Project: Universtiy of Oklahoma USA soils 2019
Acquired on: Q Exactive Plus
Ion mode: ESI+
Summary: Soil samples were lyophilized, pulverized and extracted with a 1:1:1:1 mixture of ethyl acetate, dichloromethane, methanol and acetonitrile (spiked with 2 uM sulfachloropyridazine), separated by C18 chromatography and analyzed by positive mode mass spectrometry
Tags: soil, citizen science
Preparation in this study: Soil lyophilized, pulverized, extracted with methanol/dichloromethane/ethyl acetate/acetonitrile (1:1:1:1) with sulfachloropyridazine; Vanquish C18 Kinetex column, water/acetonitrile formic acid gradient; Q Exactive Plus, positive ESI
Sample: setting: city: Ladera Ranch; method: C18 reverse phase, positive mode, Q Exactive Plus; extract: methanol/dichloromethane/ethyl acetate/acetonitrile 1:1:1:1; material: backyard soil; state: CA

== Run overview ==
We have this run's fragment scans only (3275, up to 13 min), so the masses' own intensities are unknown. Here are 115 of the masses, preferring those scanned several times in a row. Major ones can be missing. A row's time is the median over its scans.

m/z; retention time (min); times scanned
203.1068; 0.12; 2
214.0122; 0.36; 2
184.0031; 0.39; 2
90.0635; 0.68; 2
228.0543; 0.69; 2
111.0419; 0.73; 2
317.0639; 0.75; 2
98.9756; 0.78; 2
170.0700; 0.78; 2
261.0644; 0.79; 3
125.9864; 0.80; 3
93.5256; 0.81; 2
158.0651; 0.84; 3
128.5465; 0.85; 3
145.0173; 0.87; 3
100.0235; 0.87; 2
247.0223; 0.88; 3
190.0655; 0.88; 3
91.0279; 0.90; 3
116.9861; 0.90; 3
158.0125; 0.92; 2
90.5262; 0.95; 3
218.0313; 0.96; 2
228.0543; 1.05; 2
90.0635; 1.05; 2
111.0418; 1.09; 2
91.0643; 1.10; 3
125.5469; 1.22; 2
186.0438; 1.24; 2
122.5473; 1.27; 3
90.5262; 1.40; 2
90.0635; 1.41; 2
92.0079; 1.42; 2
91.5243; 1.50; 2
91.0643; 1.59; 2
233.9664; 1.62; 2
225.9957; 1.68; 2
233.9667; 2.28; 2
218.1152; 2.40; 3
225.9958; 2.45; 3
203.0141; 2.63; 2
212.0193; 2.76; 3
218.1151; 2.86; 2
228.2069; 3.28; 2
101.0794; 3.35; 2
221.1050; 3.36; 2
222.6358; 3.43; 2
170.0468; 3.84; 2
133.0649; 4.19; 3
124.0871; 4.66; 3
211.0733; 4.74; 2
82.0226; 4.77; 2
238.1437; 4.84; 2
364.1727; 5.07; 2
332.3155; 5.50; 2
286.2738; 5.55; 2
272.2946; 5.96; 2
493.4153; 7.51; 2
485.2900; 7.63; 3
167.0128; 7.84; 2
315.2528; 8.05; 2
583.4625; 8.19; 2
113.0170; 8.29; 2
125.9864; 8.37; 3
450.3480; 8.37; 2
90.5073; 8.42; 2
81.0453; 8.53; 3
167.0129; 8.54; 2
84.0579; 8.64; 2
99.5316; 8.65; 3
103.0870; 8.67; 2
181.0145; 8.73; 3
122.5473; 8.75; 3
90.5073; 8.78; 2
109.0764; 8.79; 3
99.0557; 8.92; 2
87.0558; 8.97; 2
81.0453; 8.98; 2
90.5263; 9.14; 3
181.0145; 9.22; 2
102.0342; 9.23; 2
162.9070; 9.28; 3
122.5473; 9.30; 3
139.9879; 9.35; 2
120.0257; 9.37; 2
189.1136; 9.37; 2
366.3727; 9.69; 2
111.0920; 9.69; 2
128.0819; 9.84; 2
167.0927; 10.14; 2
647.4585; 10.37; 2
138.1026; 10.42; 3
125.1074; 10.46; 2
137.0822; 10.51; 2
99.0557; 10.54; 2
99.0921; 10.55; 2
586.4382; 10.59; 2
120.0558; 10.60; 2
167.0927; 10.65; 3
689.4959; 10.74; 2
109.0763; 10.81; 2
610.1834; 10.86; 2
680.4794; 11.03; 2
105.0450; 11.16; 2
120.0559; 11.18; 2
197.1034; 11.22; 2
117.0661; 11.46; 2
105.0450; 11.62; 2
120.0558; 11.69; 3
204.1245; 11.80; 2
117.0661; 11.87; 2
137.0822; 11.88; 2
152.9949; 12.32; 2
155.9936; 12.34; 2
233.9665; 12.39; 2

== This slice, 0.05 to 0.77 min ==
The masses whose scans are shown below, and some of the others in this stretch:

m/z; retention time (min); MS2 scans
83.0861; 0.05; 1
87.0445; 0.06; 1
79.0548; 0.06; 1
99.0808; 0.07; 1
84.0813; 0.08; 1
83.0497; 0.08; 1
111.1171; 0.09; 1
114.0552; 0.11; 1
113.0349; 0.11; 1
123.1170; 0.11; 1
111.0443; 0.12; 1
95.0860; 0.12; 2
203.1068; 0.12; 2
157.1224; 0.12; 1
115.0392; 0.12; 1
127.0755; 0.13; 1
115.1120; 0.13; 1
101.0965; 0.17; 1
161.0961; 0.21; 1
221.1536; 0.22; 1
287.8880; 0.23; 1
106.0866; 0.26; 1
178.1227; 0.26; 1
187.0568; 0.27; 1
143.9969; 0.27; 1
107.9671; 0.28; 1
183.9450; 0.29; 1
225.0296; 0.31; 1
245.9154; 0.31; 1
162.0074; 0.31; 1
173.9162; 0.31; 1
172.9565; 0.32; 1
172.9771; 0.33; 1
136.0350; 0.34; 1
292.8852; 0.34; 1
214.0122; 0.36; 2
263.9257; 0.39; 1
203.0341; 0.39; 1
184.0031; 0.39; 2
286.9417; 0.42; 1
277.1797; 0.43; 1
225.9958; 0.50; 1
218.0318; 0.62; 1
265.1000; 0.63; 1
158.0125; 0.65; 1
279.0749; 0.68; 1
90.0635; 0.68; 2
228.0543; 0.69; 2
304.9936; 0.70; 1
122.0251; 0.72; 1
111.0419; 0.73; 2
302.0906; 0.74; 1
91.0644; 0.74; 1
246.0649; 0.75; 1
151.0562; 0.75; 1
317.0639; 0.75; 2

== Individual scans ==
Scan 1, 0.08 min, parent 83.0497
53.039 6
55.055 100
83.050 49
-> Precursor loses CO to 55.055. Likely formula C5H8O2 ([M+H-H2O]+, ion C5H7O+). This scan alone may not settle the call.
Structure candidates for C5H8O2 [M+H-H2O]+, most likely first: 3,3-Dimethylacrylic acid, CC(C)=CC(=O)O, p=0.12 | Tiglic acid, CC=C(C)C(=O)O, p=0.04 | not listed, p=0.84

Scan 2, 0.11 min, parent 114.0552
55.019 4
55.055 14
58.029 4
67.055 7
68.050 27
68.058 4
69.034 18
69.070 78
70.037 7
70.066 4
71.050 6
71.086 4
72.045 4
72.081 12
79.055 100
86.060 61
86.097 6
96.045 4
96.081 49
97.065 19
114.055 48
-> Precursor loses CO to 86.060, CH3NO to 69.034, CH2O2 to 68.050. Likely formula C5H7NO2 ([M+H]+, ion C5H8NO2+).

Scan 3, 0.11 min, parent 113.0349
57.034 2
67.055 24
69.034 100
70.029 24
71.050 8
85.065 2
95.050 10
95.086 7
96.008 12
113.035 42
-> Precursor loses NH3 to 96.008, HNCO to 70.029. [M+H]+ of C4H4N2O2; best candidate, uncertain: Uracil, O=c1cc[nH]c(=O)[nH]1.

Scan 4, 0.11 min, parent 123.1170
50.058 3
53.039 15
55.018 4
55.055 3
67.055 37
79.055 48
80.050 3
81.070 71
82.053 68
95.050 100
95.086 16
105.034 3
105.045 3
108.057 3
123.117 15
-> Precursor loses C2H4 to 95.086, C3H6 to 81.070, C4H8 to 67.055. The ion is C9H15+.

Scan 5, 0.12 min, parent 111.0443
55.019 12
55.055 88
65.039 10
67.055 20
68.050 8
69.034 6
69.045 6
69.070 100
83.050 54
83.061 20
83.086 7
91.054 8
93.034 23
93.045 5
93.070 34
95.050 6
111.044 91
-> Precursor loses H2O to 93.034, CO to 83.050, CO2 to 67.055. Peaks explained: 93.034 C6H5O+, 83.050 C5H7O+, 67.055 C5H7+, 55.055 C4H7+. Likely formula C6H6O2 ([M+H]+, ion C6H7O2+).
Structure candidates, most likely first: Hydroquinone, Oc1ccc(O)cc1 as [M+H]+, p=0.29 | 6-hydroxyhex-4-ynoic acid, O=C(O)CCC#CCO as [M+H-H2O]+, p=0.04 | not listed, p=0.67

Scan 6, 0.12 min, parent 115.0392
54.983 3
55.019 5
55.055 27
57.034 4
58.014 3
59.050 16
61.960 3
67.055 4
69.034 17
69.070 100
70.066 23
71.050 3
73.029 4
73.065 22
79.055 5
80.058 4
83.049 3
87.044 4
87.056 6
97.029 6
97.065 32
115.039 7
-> Precursor loses CH2O2 to 69.034. Low-mass fragments fit 97.029 C5H5O2+, 69.034 C4H5O+, 59.050 C3H7O+, 55.055 C4H7+, 55.019 C3H3O+.

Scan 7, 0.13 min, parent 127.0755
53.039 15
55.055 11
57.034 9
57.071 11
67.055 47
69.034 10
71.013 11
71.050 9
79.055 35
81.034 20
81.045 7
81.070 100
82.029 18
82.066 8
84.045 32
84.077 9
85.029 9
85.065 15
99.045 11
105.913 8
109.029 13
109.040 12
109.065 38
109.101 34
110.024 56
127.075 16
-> Precursor loses H2O to 109.065, CH2O2 to 81.070, C2H6O to 81.034, C2H4O2 to 67.055. Likely formula C7H10O2 ([M+H]+, ion C7H11O2+).

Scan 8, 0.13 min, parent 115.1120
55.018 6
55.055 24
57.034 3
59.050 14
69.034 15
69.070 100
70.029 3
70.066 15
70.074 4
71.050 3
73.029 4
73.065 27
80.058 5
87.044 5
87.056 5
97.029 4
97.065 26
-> Precursor loses C3H6 to 73.065, C2H6O to 69.070, C4H8 to 59.050. Low-mass fragments fit 73.065 C4H9O+, 70.066 C4H8N+, 69.070 C5H9+, 59.050 C3H7O+, 55.055 C4H7+.

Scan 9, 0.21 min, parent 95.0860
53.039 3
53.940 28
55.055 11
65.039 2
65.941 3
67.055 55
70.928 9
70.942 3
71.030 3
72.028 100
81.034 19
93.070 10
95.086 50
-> Precursor loses C2H4 to 67.055. Fragments: 67.055 C5H7+, 55.055 C4H7+. Best ion formula, uncertain: C7H11+.

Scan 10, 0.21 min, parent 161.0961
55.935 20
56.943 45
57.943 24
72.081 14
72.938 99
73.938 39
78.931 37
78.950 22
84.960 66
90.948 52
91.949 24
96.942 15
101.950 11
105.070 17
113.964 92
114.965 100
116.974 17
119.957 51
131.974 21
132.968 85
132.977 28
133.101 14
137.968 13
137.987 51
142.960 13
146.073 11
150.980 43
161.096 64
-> Likely inorganic or metal-containing ion.

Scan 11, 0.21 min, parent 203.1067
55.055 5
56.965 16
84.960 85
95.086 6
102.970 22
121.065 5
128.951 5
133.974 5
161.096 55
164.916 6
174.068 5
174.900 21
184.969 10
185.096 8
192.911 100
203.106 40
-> Precursor loses C2H2O to 161.096. Best ion formula, uncertain: C13H15O2+. This scan alone may not settle the call. Much of the strong signal is not assigned to this ion.

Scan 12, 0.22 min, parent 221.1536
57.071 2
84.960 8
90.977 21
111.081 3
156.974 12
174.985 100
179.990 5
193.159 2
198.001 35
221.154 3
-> The ion is C14H21O2+. This scan alone may not settle the call. Much of the strong signal is not assigned to this ion.

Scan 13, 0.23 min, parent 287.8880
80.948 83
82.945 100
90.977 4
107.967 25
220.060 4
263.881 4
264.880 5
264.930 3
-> Likely inorganic or metal-containing ion.

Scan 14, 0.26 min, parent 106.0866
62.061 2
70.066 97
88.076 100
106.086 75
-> Precursor loses H2O to 88.076, 2 H2O to 70.066. Likely Diethanolamine, OCCNCCO (C4H11NO2, [M+H]+). Likely class: Organonitrogen compounds.
Structure candidates for C4H11NO2 [M+H]+, most likely first: Diethanolamine, OCCNCCO, p=0.87 | not listed, p=0.13

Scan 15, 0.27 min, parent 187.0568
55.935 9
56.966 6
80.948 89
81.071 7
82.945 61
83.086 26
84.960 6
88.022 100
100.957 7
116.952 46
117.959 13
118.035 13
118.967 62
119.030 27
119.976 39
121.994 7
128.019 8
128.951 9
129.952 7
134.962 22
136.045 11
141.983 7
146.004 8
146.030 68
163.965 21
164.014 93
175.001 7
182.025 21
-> Unknown.

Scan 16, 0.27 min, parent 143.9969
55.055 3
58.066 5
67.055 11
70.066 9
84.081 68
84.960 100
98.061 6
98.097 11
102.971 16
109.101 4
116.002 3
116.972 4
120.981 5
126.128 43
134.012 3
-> Likely calcium adduct ion: CaC4H5N2Na+. This scan alone may not settle the call.

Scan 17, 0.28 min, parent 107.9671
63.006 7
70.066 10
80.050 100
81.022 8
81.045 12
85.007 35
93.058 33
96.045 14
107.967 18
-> No annotation.

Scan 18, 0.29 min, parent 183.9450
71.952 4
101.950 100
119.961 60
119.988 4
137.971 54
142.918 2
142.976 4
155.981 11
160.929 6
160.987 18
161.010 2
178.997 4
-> Likely inorganic or metal-containing ion.

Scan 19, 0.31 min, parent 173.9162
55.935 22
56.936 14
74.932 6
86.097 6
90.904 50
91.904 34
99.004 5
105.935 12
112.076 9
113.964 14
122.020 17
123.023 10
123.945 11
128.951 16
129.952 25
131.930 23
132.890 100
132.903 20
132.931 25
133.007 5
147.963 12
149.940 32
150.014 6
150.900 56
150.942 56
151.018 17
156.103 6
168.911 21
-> Likely inorganic or metal-containing ion.

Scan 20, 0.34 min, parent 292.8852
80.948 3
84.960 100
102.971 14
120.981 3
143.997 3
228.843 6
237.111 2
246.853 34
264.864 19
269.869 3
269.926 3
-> Likely inorganic or metal-containing ion.

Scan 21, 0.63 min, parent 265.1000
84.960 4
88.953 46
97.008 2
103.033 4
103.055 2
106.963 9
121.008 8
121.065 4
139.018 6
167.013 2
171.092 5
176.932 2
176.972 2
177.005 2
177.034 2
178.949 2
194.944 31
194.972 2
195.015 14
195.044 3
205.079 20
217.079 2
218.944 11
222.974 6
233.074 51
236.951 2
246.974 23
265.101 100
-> Precursor loses CH4O to 233.074, C2H4O2 to 205.079. Low-mass fragments fit 171.092 C11H11N2+.

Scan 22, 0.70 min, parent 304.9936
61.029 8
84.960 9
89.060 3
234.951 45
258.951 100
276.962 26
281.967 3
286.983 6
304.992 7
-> Likely inorganic or metal-containing ion.

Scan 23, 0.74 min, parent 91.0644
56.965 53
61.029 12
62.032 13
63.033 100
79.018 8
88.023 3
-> Precursor loses C2H4 to 63.033. Low-mass fragments fit 61.029 C2H5O2+.

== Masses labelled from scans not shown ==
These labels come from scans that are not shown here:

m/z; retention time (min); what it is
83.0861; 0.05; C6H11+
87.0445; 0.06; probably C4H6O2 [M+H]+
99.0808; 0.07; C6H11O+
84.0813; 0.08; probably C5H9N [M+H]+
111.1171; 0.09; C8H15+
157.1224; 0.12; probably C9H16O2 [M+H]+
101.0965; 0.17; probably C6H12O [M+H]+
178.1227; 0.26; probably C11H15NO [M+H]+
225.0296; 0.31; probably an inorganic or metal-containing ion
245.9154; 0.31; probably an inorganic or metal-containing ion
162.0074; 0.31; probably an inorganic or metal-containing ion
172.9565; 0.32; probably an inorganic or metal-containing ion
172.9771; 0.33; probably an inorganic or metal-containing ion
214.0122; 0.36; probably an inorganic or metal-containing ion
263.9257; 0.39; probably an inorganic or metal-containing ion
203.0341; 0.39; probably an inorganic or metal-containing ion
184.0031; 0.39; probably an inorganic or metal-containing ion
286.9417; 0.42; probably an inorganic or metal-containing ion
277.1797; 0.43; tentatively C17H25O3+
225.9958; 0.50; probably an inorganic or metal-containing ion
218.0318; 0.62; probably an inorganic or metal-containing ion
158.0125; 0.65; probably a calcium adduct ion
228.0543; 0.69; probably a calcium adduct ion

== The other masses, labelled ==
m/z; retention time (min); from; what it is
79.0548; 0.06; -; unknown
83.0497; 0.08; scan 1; probably C5H8O2 [M+H-H2O]+
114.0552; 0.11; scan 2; probably C5H7NO2 [M+H]+
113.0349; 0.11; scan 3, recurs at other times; tentatively Uracil, C4H4N2O2 [M+H]+ (perhaps background, or a peak's tail)
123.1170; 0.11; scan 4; C9H15+
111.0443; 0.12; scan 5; probably C6H6O2 [M+H]+
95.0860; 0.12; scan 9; tentatively C7H11+
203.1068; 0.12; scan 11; tentatively C13H15O2+ (the spectrum may be mixed)
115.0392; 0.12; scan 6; unknown
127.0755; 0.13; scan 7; probably C7H10O2 [M+H]+
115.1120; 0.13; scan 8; unknown
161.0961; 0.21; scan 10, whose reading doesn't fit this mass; unknown
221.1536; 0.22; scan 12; probably C14H21O2+ (the spectrum may be mixed)
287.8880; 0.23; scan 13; probably an inorganic or metal-containing ion
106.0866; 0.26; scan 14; likely Diethanolamine, C4H11NO2 [M+H]+, usually a lab contaminant
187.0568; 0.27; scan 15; unknown
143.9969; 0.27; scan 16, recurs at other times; probably a calcium adduct ion (perhaps background, or a peak's tail)
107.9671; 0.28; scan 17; unknown
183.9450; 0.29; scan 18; probably an inorganic or metal-containing ion
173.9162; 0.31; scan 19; probably an inorganic or metal-containing ion
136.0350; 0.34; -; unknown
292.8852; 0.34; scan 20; probably an inorganic or metal-containing ion
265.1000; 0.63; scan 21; unknown
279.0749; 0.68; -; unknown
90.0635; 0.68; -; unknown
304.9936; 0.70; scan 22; probably an inorganic or metal-containing ion
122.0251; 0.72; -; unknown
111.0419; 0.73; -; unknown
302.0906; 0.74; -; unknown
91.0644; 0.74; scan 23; unknown
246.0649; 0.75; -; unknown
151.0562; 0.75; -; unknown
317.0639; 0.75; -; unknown